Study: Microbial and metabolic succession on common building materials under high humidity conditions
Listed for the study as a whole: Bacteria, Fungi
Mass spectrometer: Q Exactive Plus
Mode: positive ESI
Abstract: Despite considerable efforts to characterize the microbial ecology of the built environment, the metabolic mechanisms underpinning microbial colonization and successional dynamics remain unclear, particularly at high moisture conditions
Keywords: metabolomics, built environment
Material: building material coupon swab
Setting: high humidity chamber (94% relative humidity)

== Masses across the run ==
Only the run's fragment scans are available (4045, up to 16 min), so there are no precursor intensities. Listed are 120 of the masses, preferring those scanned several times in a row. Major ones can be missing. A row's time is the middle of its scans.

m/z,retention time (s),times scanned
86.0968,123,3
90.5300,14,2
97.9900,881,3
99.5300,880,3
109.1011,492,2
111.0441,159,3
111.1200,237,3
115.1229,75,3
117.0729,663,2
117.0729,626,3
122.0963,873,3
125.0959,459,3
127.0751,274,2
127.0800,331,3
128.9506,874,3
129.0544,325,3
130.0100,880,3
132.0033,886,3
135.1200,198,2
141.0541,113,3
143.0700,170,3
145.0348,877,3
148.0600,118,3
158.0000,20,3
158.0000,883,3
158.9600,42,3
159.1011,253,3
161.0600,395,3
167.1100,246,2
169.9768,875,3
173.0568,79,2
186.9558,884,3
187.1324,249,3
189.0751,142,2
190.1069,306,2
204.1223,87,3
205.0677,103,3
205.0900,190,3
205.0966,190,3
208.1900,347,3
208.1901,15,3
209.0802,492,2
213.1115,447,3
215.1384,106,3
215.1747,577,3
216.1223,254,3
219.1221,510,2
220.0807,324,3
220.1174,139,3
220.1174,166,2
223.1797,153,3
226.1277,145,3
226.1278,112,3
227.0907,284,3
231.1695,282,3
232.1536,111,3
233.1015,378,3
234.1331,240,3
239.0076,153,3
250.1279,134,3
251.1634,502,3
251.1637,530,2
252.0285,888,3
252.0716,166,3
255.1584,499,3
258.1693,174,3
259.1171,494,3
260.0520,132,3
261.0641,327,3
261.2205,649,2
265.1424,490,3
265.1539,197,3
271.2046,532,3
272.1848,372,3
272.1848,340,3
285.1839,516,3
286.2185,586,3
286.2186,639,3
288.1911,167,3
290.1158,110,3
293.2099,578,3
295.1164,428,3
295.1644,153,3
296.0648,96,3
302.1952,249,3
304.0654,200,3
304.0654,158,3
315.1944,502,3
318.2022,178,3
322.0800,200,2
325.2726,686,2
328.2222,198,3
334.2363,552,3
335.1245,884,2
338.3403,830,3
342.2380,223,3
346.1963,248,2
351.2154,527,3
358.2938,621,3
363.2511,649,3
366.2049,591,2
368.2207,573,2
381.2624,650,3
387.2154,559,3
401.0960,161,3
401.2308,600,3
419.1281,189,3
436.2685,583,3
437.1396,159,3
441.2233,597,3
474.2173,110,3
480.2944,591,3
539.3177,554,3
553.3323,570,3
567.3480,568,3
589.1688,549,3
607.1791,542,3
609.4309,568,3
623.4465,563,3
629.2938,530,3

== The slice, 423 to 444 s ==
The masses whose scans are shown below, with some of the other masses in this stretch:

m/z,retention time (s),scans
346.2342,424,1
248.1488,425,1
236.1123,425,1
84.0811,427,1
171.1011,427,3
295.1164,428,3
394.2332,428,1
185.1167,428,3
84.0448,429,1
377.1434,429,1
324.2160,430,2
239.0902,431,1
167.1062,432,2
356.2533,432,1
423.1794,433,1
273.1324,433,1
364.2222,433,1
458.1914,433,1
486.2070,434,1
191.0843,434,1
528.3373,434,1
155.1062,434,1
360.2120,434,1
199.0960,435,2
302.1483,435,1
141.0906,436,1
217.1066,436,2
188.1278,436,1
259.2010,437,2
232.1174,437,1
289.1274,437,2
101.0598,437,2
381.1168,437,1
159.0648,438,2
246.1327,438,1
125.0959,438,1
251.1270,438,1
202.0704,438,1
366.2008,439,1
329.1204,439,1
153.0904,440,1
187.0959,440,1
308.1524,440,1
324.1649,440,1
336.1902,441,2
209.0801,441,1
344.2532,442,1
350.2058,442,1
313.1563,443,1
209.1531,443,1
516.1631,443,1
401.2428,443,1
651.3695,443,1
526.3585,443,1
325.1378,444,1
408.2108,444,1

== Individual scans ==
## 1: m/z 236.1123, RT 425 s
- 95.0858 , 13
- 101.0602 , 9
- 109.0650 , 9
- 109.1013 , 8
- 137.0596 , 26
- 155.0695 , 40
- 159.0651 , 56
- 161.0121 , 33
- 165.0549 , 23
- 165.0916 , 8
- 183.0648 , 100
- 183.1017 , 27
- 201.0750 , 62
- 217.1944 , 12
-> Likely formula C9H14O6 ([M+NH4]+, ion C9H18NO6+).
Fragment ions: 95.0858 C7H11+; 101.0602 C5H9O2+; 109.0650 C7H9O+; 109.1013 C8H13+; 137.0596 C8H9O2+; 155.0695 C8H11O3+; 159.0651 C7H11O4+; 165.0549 C9H9O3+; 183.0648 C9H11O4+; 201.0750 C9H13O5+

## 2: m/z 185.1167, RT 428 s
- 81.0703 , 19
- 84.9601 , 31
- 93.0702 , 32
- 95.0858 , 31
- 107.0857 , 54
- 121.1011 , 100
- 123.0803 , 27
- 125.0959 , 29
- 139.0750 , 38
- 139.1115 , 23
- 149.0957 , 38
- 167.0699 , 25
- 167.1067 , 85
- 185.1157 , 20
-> Likely formula C10H16O3 ([M+H]+, ion C10H17O3+).
Fragment ions: 81.0703 C6H9+; 93.0702 C7H9+; 95.0858 C7H11+; 107.0857 C8H11+; 121.1011 C9H13+; 123.0803 C8H11O+; 125.0959 C8H13O+; 139.0750 C8H11O2+; 139.1115 C9H15O+; 149.0957 C10H13O+; 167.1067 C10H15O2+; 185.1157 C10H17O3+ (precursor)

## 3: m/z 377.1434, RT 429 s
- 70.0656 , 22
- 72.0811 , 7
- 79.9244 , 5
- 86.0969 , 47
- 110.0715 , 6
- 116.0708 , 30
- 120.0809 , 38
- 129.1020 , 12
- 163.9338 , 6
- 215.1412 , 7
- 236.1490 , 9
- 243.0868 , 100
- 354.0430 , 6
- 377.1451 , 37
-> Tentatively Riboflavin, Cc1cc2nc3c(=O)[nH]c(=O)nc-3n(CC(O)C(O)C(O)CO)c2cc1C (C17H20N4O6, [M+H]+). Likely class: Pteridines and derivatives.
Fragment ions: 70.0656 C4H8N+; 72.0811 C4H10N+; 86.0969 C5H12N+; 110.0715 C5H8N3+; 116.0708 C5H10NO2+; 120.0809 C8H10N+; 129.1020 C6H13N2O+; 377.1451 C17H21N4O6+ (precursor)
Chance of each structure for C17H20N4O6 [M+H]+: Riboflavin, Cc1cc2nc3c(=O)[nH]c(=O)nc-3n(CC(O)C(O)C(O)CO)c2cc1C: 69%; Cc1cc2nc(-c3nnco3)c(=O)n(CC(O)C(O)C(O)CO)c2cc1C: 8%; Cc1cccc2c1nc1c(=O)n(C)c(=O)nc-1n2CC(O)C(O)C(O)CO: 7%; Cc1cc2nc3[nH]c(=O)n(CC(O)C(O)C(O)CO)c(=O)c3nc2cc1C: 6%; not listed: 10%

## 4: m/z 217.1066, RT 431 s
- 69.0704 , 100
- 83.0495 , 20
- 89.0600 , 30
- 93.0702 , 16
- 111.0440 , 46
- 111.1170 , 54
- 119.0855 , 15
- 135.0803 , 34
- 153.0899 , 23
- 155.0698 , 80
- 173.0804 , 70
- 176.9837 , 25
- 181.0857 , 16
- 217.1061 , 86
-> Likely formula C10H16O5 ([M+H]+, ion C10H17O5+).
Fragment ions: 69.0704 C5H9+; 83.0495 C5H7O+; 89.0600 C4H9O2+; 93.0702 C7H9+; 111.0440 C6H7O2+; 111.1170 C8H15+; 119.0855 C9H11+; 135.0803 C9H11O+; 155.0698 C8H11O3+; 173.0804 C8H13O4+; 181.0857 C10H13O3+; 217.1061 C10H17O5+ (precursor)

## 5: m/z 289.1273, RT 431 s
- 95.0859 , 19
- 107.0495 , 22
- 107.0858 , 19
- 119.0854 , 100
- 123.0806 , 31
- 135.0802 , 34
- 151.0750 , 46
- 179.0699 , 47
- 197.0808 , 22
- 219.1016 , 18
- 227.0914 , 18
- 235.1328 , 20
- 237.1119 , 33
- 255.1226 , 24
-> The ion is C13H21O7+.
Fragment ions: 95.0859 C7H11+; 107.0495 C7H7O+; 107.0858 C8H11+; 119.0854 C9H11+; 123.0806 C8H11O+; 135.0802 C9H11O+; 151.0750 C9H11O2+; 179.0699 C10H11O3+; 197.0808 C10H13O4+; 227.0914 C11H15O5+

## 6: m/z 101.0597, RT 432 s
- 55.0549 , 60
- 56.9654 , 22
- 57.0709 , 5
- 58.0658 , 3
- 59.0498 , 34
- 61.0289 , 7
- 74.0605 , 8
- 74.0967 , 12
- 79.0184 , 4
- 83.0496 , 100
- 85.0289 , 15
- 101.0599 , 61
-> Likely formula C5H8O2 ([M+H]+, ion C5H9O2+).
Fragment ions: 55.0549 C4H7+; 57.0709 C4H9+; 59.0498 C3H7O+; 61.0289 C2H5O2+; 83.0496 C5H7O+; 85.0289 C4H5O2+; 101.0599 C5H9O2+ (precursor)
Chance of each structure for C5H8O2 [M+H]+: Acetylacetone, CC(=O)CC(C)=O: 35%; 4-Oxopentanal, CC(=O)CCC=O: 10%; Glutaraldehyde, O=CCCCC=O: 9%; not listed: 46%

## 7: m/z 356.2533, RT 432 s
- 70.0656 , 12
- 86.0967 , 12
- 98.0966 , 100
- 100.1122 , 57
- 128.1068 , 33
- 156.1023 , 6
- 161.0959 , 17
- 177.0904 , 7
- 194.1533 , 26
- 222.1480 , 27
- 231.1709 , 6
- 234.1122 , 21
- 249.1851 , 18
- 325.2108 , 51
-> Best ion formula, uncertain: C18H34N3O4+.
Fragment ions: 70.0656 C4H8N+; 86.0967 C5H12N+; 98.0966 C6H12N+; 100.1122 C6H14N+; 128.1068 C7H14NO+; 156.1023 C8H14NO2+; 161.0959 C11H13O+; 177.0904 C11H13O2+; 194.1533 C12H20NO+; 222.1480 C13H20NO2+; 231.1709 C11H23N2O3+; 249.1851 C16H25O2+; 325.2108 C17H29N2O4+

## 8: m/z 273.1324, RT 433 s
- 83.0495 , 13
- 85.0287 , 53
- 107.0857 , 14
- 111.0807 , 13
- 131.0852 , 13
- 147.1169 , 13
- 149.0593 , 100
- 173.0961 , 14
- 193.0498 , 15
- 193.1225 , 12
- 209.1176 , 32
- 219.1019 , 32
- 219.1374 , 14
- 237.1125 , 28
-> Best ion formula, uncertain: C13H21O6+.
Fragment ions: 83.0495 C5H7O+; 85.0287 C4H5O2+; 107.0857 C8H11+; 111.0807 C7H11O+; 131.0852 C10H11+; 147.1169 C11H15+; 149.0593 C9H9O2+; 173.0961 C12H13O+; 193.0498 C10H9O4+; 193.1225 C12H17O2+; 209.1176 C12H17O3+; 219.1019 C13H15O3+; 237.1125 C13H17O4+

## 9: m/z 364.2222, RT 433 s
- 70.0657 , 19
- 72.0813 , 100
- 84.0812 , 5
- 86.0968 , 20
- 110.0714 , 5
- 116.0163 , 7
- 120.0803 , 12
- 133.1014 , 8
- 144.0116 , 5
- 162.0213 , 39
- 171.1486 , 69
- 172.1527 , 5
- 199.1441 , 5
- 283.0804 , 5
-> Likely Val-Val-Phe, CC(C)C(N)C(=O)NC(C(=O)NC(Cc1ccccc1)C(=O)O)C(C)C or a close isomer (C19H29N3O4, [M+H]+). Likely class: Polypeptides.
Fragment ions: 70.0657 C4H8N+; 72.0813 C4H10N+; 84.0812 C5H10N+; 86.0968 C5H12N+; 110.0714 C5H8N3+; 120.0803 C8H10N+; 133.1014 C10H13+; 171.1486 C9H19N2O+; 199.1441 C10H19N2O2+

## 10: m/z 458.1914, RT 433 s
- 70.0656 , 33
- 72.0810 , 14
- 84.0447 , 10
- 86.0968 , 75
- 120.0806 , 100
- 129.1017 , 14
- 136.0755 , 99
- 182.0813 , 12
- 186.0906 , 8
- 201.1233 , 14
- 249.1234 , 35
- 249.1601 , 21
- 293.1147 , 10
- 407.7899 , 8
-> [M+H]+ of C23H27N3O7; a weak lead is Phe-Tyr-Glu, NC(Cc1ccccc1)C(=O)NC(Cc1ccc(O)cc1)C(=O)NC(CCC(=O)O)C(=O)O or something close to it.
Fragment ions: 70.0656 C4H8N+; 72.0810 C4H10N+; 84.0447 C4H6NO+; 86.0968 C5H12N+; 120.0806 C8H10N+; 129.1017 C6H13N2O+; 136.0755 C8H10NO+; 182.0813 C9H12NO3+; 186.0906 C12H12NO+; 201.1233 C9H17N2O3+; 249.1234 C13H17N2O3+; 249.1601 C14H21N2O2+; 293.1147 C14H17N2O5+
Chance of each structure for C23H27N3O7 [M+H]+: Phe-Tyr-Glu, NC(Cc1ccccc1)C(=O)NC(Cc1ccc(O)cc1)C(=O)NC(CCC(=O)O)C(=O)O: 22%; Tyr-Phe-Glu, NC(Cc1ccc(O)cc1)C(=O)NC(Cc1ccccc1)C(=O)NC(CCC(=O)O)C(=O)O: 11%; not listed: 67%

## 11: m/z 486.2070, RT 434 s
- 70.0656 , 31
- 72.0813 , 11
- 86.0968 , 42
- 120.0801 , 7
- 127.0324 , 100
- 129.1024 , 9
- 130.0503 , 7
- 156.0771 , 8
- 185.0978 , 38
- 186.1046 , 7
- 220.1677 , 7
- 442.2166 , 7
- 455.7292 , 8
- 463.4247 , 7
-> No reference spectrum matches. Formula: undetermined. Fragments with one fitting formula: 130.0503 C5H8NO3+, 129.1024 C6H13N2O+, 120.0801 C8H10N+, 86.0968 C5H12N+, 72.0813 C4H10N+, 70.0656 C4H8N+. Commonly read as 86.0968 (leucine or isoleucine immonium), 70.0656 (proline immonium), though other structures fit.

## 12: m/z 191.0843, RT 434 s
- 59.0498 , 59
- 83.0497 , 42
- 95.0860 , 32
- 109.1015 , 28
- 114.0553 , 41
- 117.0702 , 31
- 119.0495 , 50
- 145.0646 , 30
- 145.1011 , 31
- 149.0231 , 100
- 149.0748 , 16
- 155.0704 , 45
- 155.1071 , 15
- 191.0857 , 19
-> Best ion formula, uncertain: C7H15N2O2S+. The call may need more than this one scan.

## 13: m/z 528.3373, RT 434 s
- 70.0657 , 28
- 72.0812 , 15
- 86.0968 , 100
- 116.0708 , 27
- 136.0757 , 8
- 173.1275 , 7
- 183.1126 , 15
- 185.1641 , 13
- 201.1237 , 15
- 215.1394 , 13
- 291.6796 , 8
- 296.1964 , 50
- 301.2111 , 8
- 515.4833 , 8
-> Best ion formula, uncertain: C25H46N5O7+.
Fragment ions: 70.0657 C4H8N+; 72.0812 C4H10N+; 86.0968 C5H12N+; 116.0708 C5H10NO2+; 136.0757 C8H10NO+; 183.1126 C9H15N2O2+; 185.1641 C10H21N2O+; 201.1237 C9H17N2O3+; 215.1394 C10H19N2O3+; 296.1964 C15H26N3O3+
Chance of each structure for C25H45N5O7 [M+H]+: CCC(C)C(NC(=O)C(N)CO)C(=O)NC(C(=O)NC(C(=O)N1CCCC1C(=O)O)C(C)CC)C(C)C (in silico): 6%; CCC(C)C(N)C(=O)NC(C(=O)NC(CO)C(=O)NC(C(=O)N1CCCC1C(=O)O)C(C)CC)C(C)C (in silico): 5%; not listed: 89%

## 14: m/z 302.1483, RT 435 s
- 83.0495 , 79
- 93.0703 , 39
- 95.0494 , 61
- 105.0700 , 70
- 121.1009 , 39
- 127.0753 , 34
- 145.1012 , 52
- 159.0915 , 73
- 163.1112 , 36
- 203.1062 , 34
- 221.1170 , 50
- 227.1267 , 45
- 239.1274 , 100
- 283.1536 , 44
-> Formula C16H19N3O3 ([M+H]+), rings plus double bonds: 9. No structure assigned.
Fragment ions: 83.0495 C5H7O+; 93.0703 C7H9+; 95.0494 C6H7O+; 105.0700 C8H9+; 121.1009 C9H13+; 127.0753 C7H11O2+; 145.1012 C11H13+; 159.0915 C10H11N2+; 163.1112 C11H15O+; 203.1062 C13H15O2+; 221.1170 C13H17O3+; 227.1267 C10H17N3O3+•; 239.1274 C11H17N3O3+•

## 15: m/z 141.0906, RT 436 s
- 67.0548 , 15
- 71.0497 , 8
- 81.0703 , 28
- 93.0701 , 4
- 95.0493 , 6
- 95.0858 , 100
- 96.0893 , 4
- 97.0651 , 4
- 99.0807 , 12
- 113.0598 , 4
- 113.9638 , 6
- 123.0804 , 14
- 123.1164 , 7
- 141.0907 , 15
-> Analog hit: FA 9:2 | [M+H]+ | delta -14.0157 | -CH2. Ion C8H13O2+, neutral C8H12O2. Likely change: one CH2 fewer (demethylated form or lower homolog). The scaffold is a hypothesis.
Fragment ions: 67.0548 C5H7+; 71.0497 C4H7O+; 81.0703 C6H9+; 93.0701 C7H9+; 95.0493 C6H7O+; 95.0858 C7H11+; 97.0651 C6H9O+; 99.0807 C6H11O+; 113.0598 C6H9O2+; 123.0804 C8H11O+; 141.0907 C8H13O2+ (precursor)

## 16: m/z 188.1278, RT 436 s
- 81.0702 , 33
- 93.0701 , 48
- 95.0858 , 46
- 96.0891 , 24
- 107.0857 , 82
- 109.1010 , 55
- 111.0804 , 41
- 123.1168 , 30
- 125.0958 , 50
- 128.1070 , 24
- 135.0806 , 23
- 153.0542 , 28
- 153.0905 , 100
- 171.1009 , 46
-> The ion is C9H18NO3+.
Fragment ions: 81.0702 C6H9+; 93.0701 C7H9+; 95.0858 C7H11+; 107.0857 C8H11+; 109.1010 C8H13+; 111.0804 C7H11O+; 125.0958 C8H13O+; 135.0806 C9H11O+; 153.0905 C9H13O2+; 171.1009 C9H15O3+

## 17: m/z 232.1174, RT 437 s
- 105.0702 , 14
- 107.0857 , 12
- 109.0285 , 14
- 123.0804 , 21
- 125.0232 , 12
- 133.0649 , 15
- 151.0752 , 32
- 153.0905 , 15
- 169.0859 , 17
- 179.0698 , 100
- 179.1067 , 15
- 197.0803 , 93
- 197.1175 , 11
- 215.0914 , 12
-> Likely formula C10H14O5 ([M+NH4]+, ion C10H18NO5+).
Fragment ions: 105.0702 C8H9+; 107.0857 C8H11+; 109.0285 C6H5O2+; 123.0804 C8H11O+; 125.0232 C6H5O3+; 133.0649 C9H9O+; 151.0752 C9H11O2+; 153.0905 C9H13O2+; 169.0859 C9H13O3+; 179.0698 C10H11O3+; 197.0803 C10H13O4+; 215.0914 C10H15O5+

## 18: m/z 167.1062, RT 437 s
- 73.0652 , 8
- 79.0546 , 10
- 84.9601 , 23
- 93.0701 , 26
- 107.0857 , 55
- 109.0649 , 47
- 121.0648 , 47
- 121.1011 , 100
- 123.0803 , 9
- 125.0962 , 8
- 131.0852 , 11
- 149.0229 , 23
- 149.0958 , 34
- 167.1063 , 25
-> The ion is C10H15O2+.
Fragment ions: 73.0652 C4H9O+; 79.0546 C6H7+; 93.0701 C7H9+; 107.0857 C8H11+; 109.0649 C7H9O+; 121.0648 C8H9O+; 121.1011 C9H13+; 123.0803 C8H11O+; 125.0962 C8H13O+; 131.0852 C10H11+; 149.0958 C10H13O+; 167.1063 C10H15O2+ (precursor)

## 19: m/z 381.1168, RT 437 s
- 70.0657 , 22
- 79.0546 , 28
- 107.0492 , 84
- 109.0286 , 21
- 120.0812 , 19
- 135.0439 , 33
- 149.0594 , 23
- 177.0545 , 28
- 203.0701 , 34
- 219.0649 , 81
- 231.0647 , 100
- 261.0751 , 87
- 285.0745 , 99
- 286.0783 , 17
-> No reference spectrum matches. Candidate ion formulas, none certain: C12H22N4O8P+ 0.09. Precursor loses C6H10O5 to 219.0649. Fragments with one fitting formula: 120.0812 C8H10N+, 109.0286 C6H5O2+, 107.0492 C7H7O+, 79.0546 C6H7+, 70.0657 C4H8N+. Commonly read as 120.0812 (phenylalanine immonium), 70.0657 (proline immonium), though other structures fit.

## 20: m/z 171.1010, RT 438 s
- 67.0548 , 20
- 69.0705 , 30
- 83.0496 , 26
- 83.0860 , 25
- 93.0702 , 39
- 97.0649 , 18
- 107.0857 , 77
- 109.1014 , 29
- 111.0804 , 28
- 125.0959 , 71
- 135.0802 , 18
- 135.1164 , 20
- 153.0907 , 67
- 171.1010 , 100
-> The ion is C9H15O3+.
Fragment ions: 67.0548 C5H7+; 69.0705 C5H9+; 83.0496 C5H7O+; 83.0860 C6H11+; 93.0702 C7H9+; 97.0649 C6H9O+; 107.0857 C8H11+; 109.1014 C8H13+; 111.0804 C7H11O+; 125.0959 C8H13O+; 135.0802 C9H11O+; 153.0907 C9H13O2+; 171.1010 C9H15O3+ (precursor)

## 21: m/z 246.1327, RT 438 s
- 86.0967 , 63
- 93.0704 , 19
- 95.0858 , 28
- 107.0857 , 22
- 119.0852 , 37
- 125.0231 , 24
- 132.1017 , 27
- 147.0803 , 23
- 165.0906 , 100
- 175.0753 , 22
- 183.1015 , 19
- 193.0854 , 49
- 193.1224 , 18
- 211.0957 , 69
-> Best ion formula, uncertain: C11H20NO5+.
Fragment ions: 86.0967 C5H12N+; 93.0704 C7H9+; 95.0858 C7H11+; 107.0857 C8H11+; 119.0852 C9H11+; 125.0231 C6H5O3+; 132.1017 C6H14NO2+; 147.0803 C10H11O+; 165.0906 C10H13O2+; 175.0753 C11H11O2+; 183.1015 C10H15O3+; 193.0854 C11H13O3+; 211.0957 C11H15O4+

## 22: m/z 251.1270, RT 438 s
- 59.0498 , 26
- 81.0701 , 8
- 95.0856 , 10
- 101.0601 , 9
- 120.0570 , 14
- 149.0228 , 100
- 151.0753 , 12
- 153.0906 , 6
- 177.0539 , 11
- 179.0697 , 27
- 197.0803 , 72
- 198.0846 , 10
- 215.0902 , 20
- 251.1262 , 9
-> Likely formula C14H18O4 ([M+H]+, ion C14H19O4+). Likely class: Benzene and substituted derivatives. A better scan would help confirm this.
Fragment ions: 59.0498 C3H7O+; 81.0701 C6H9+; 95.0856 C7H11+; 101.0601 C5H9O2+; 120.0570 C8H8O+•; 149.0228 C8H5O3+; 151.0753 C9H11O2+; 153.0906 C9H13O2+; 177.0539 C10H9O3+; 179.0697 C10H11O3+; 197.0803 C10H13O4+; 251.1262 C14H19O4+ (precursor)

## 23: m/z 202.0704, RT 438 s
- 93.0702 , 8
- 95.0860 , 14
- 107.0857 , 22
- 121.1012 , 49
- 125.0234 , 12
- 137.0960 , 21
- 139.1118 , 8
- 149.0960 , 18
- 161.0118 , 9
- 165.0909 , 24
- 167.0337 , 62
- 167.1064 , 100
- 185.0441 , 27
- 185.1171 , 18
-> Best ion formula, uncertain: C8H12NO5+. Much of the strong signal is not assigned to this ion.

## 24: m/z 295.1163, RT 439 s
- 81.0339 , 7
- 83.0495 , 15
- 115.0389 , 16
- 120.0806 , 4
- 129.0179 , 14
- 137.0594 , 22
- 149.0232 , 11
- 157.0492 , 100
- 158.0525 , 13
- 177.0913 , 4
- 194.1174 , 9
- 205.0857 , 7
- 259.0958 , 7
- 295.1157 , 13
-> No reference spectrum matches. Candidate ion formulas, none certain: C15H19O6+ 0.77. Top candidate: [M+H]+ of C15H18O6. If C15H19O6+: assigned ions: 259.0958 C15H15O4+, 205.0857 C12H13O3+, 177.0913 C11H13O2+, 157.0492 C7H9O4+, 149.0232 C8H5O3+, 137.0594 C8H9O2+, 129.0179 C5H5O4+, 115.0389 C5H7O3+, 83.0495 C5H7O+, 81.0339 C5H5O+.

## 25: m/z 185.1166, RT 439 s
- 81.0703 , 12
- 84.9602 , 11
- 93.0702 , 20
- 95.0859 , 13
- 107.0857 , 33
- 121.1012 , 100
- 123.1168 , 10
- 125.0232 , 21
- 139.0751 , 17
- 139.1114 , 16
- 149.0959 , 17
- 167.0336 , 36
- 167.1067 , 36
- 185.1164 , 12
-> The ion is C10H17O3+.
Fragment ions: 81.0703 C6H9+; 93.0702 C7H9+; 95.0859 C7H11+; 107.0857 C8H11+; 121.1012 C9H13+; 123.1168 C9H15+; 139.0751 C8H11O2+; 139.1114 C9H15O+; 149.0959 C10H13O+; 167.1067 C10H15O2+; 185.1164 C10H17O3+ (precursor)

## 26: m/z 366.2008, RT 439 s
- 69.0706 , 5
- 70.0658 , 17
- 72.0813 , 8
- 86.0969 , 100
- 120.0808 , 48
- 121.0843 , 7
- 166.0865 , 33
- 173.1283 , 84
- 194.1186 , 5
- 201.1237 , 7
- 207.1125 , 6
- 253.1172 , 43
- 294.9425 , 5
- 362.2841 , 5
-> Likely formula C18H27N3O5 ([M+H]+, ion C18H28N3O5+). Likely class: Polypeptides.
Fragment ions: 69.0706 C5H9+; 70.0658 C4H8N+; 72.0813 C4H10N+; 86.0969 C5H12N+; 120.0808 C8H10N+; 166.0865 C9H12NO2+; 173.1283 C8H17N2O2+; 194.1186 C11H16NO2+; 201.1237 C9H17N2O3+; 207.1125 C11H15N2O2+; 253.1172 C12H17N2O4+
Chance of each structure for C18H27N3O5 [M+H]+: Ile-Ser-Phe, CCC(C)C(N)C(=O)NC(CO)C(=O)NC(Cc1ccccc1)C(=O)O: 50%; Leu-Ser-Phe, CC(C)CC(N)C(=O)NC(CO)C(=O)NC(Cc1ccccc1)C(=O)O: 12%; not listed: 38%

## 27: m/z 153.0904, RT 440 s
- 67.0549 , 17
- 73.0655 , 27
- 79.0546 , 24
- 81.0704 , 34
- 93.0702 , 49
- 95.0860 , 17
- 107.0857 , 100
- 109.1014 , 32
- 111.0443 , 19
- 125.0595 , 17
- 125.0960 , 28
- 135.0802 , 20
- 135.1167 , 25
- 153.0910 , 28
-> The ion is C9H13O2+.
Fragment ions: 67.0549 C5H7+; 73.0655 C4H9O+; 79.0546 C6H7+; 81.0704 C6H9+; 93.0702 C7H9+; 95.0860 C7H11+; 107.0857 C8H11+; 109.1014 C8H13+; 111.0443 C6H7O2+; 125.0595 C7H9O2+; 125.0960 C8H13O+; 135.0802 C9H11O+; 153.0910 C9H13O2+ (precursor)

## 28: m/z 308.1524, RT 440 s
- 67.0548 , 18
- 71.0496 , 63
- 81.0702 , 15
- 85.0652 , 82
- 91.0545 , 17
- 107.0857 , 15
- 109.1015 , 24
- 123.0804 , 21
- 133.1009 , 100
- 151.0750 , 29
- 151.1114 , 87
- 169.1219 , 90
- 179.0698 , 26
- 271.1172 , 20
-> The ion is C13H26NO5S+. Likely class: Carboxylic acids and derivatives.
Fragment ions: 67.0548 C5H7+; 71.0496 C4H7O+; 81.0702 C6H9+; 85.0652 C5H9O+; 91.0545 C7H7+; 107.0857 C8H11+; 109.1015 C8H13+; 123.0804 C8H11O+; 133.1009 C10H13+; 151.0750 C9H11O2+; 151.1114 C10H15O+; 169.1219 C10H17O2+; 179.0698 C10H11O3+

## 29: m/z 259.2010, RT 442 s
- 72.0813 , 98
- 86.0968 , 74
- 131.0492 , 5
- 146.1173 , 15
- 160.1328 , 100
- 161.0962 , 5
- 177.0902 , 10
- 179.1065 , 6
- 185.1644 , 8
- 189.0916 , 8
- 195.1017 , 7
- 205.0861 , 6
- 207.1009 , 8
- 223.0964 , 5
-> Likely formula C13H26N2O3 ([M+H]+, ion C13H27N2O3+). Likely class: Carboxylic acids and derivatives.
Fragment ions: 72.0813 C4H10N+; 86.0968 C5H12N+; 131.0492 C9H7O+; 146.1173 C7H16NO2+; 160.1328 C8H18NO2+; 185.1644 C10H21N2O+
Chance of each structure for C13H26N2O3 [M+H]+: CCOC(=O)C(NC(=O)C(N)C(C)C)C(C)CC (in silico): 13%; not listed: 87%

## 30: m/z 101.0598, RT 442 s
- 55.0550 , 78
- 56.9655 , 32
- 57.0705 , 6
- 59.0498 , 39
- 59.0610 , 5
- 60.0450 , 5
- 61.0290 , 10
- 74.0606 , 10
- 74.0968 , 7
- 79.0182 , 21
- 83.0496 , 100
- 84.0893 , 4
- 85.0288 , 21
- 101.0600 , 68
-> Likely formula C5H8O2 ([M+H]+, ion C5H9O2+).
Fragment ions: 55.0550 C4H7+; 57.0705 C4H9+; 59.0498 C3H7O+; 61.0290 C2H5O2+; 83.0496 C5H7O+; 85.0288 C4H5O2+; 101.0600 C5H9O2+ (precursor)
Chance of each structure for C5H8O2 [M+H]+: Acetylacetone, CC(=O)CC(C)=O: 35%; 4-Oxopentanal, CC(=O)CCC=O: 10%; Glutaraldehyde, O=CCCCC=O: 9%; not listed: 46%

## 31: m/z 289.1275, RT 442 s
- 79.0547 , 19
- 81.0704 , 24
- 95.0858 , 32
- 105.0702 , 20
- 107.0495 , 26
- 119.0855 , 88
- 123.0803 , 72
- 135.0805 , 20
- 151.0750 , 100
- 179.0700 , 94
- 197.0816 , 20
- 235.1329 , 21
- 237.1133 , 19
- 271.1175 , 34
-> Likely formula C13H20O7 ([M+H]+, ion C13H21O7+).
Fragment ions: 79.0547 C6H7+; 81.0704 C6H9+; 95.0858 C7H11+; 105.0702 C8H9+; 107.0495 C7H7O+; 119.0855 C9H11+; 123.0803 C8H11O+; 135.0805 C9H11O+; 151.0750 C9H11O2+; 179.0700 C10H11O3+; 197.0816 C10H13O4+; 271.1175 C13H19O6+

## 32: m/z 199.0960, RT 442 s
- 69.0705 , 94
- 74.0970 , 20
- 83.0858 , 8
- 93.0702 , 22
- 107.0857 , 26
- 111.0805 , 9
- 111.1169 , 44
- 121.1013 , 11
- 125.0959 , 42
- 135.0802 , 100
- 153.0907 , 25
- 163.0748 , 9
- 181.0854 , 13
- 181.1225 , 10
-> The ion is C10H15O4+.
Fragment ions: 69.0705 C5H9+; 83.0858 C6H11+; 93.0702 C7H9+; 107.0857 C8H11+; 111.0805 C7H11O+; 111.1169 C8H15+; 121.1013 C9H13+; 125.0959 C8H13O+; 135.0802 C9H11O+; 153.0907 C9H13O2+; 163.0748 C10H11O2+; 181.0854 C10H13O3+

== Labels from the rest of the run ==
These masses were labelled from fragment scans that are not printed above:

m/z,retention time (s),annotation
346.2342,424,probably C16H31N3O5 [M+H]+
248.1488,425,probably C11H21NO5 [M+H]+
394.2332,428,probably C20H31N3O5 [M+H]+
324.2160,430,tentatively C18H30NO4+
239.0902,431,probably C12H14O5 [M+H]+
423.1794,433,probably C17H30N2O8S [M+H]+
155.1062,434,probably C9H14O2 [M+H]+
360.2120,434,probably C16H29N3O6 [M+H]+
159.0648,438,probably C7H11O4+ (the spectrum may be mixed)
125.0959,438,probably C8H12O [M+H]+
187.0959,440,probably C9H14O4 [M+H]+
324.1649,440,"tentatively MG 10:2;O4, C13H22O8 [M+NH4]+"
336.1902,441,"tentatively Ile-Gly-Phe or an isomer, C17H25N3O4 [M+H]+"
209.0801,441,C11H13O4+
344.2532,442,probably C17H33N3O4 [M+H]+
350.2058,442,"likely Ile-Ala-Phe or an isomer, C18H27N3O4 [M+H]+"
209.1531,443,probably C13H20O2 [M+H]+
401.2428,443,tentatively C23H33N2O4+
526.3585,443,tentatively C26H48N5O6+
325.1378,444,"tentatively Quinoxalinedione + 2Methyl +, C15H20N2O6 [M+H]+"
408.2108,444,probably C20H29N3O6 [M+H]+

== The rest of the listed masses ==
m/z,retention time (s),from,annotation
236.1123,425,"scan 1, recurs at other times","probably C9H14O6 [M+NH4]+ (perhaps background, or a peak's tail)"
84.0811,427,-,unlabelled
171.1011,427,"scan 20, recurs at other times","C9H15O3+ (perhaps background, or a peak's tail)"
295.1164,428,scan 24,unlabelled
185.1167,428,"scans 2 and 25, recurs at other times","probably C10H16O3 [M+H]+ (perhaps background, or a peak's tail)"
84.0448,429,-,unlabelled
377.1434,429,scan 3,"tentatively Riboflavin, C17H20N4O6 [M+H]+"
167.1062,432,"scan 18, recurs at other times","C10H15O2+ (perhaps background, or a peak's tail)"
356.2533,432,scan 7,tentatively C18H34N3O4+
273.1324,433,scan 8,tentatively C13H21O6+
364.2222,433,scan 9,"likely Val-Val-Phe or an isomer, C19H29N3O4 [M+H]+"
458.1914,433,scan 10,"tentatively Phe-Tyr-Glu or an isomer, C23H27N3O7 [M+H]+"
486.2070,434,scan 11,unlabelled
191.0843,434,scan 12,tentatively C7H15N2O2S+
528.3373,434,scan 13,tentatively C25H46N5O7+
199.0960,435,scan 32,C10H15O4+
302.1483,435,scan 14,probably C16H19N3O3 [M+H]+
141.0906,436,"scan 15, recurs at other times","probably C8H12O2 [M+H]+ (perhaps background, or a peak's tail)"
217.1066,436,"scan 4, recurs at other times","probably C10H16O5 [M+H]+ (perhaps background, or a peak's tail)"
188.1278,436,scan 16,C9H18NO3+
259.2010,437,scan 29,probably C13H26N2O3 [M+H]+
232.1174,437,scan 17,probably C10H14O5 [M+NH4]+
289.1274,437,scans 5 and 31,probably C13H20O7 [M+H]+
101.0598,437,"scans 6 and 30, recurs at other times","probably C5H8O2 [M+H]+ (perhaps background, or a peak's tail)"
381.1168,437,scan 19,unlabelled
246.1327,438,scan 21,tentatively C11H20NO5+
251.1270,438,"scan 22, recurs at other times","probably C14H18O4 [M+H]+ (perhaps background, or a peak's tail)"
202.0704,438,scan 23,tentatively C8H12NO5+ (the spectrum may be mixed)
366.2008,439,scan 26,probably C18H27N3O5 [M+H]+
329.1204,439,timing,probably [M+Na]+ of the molecule that gives 324.1649 (tentatively MG 10:2;O4)
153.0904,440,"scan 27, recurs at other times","C9H13O2+ (perhaps background, or a peak's tail)"
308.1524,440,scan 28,C13H26NO5S+
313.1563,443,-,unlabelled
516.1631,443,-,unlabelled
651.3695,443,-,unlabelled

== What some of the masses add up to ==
- At 440 s, 2 masses probably come from one molecule, tentatively MG 10:2;O4 (C13H22O8): 324.1649 [M+NH4]+ and 329.1204 [M+Na]+.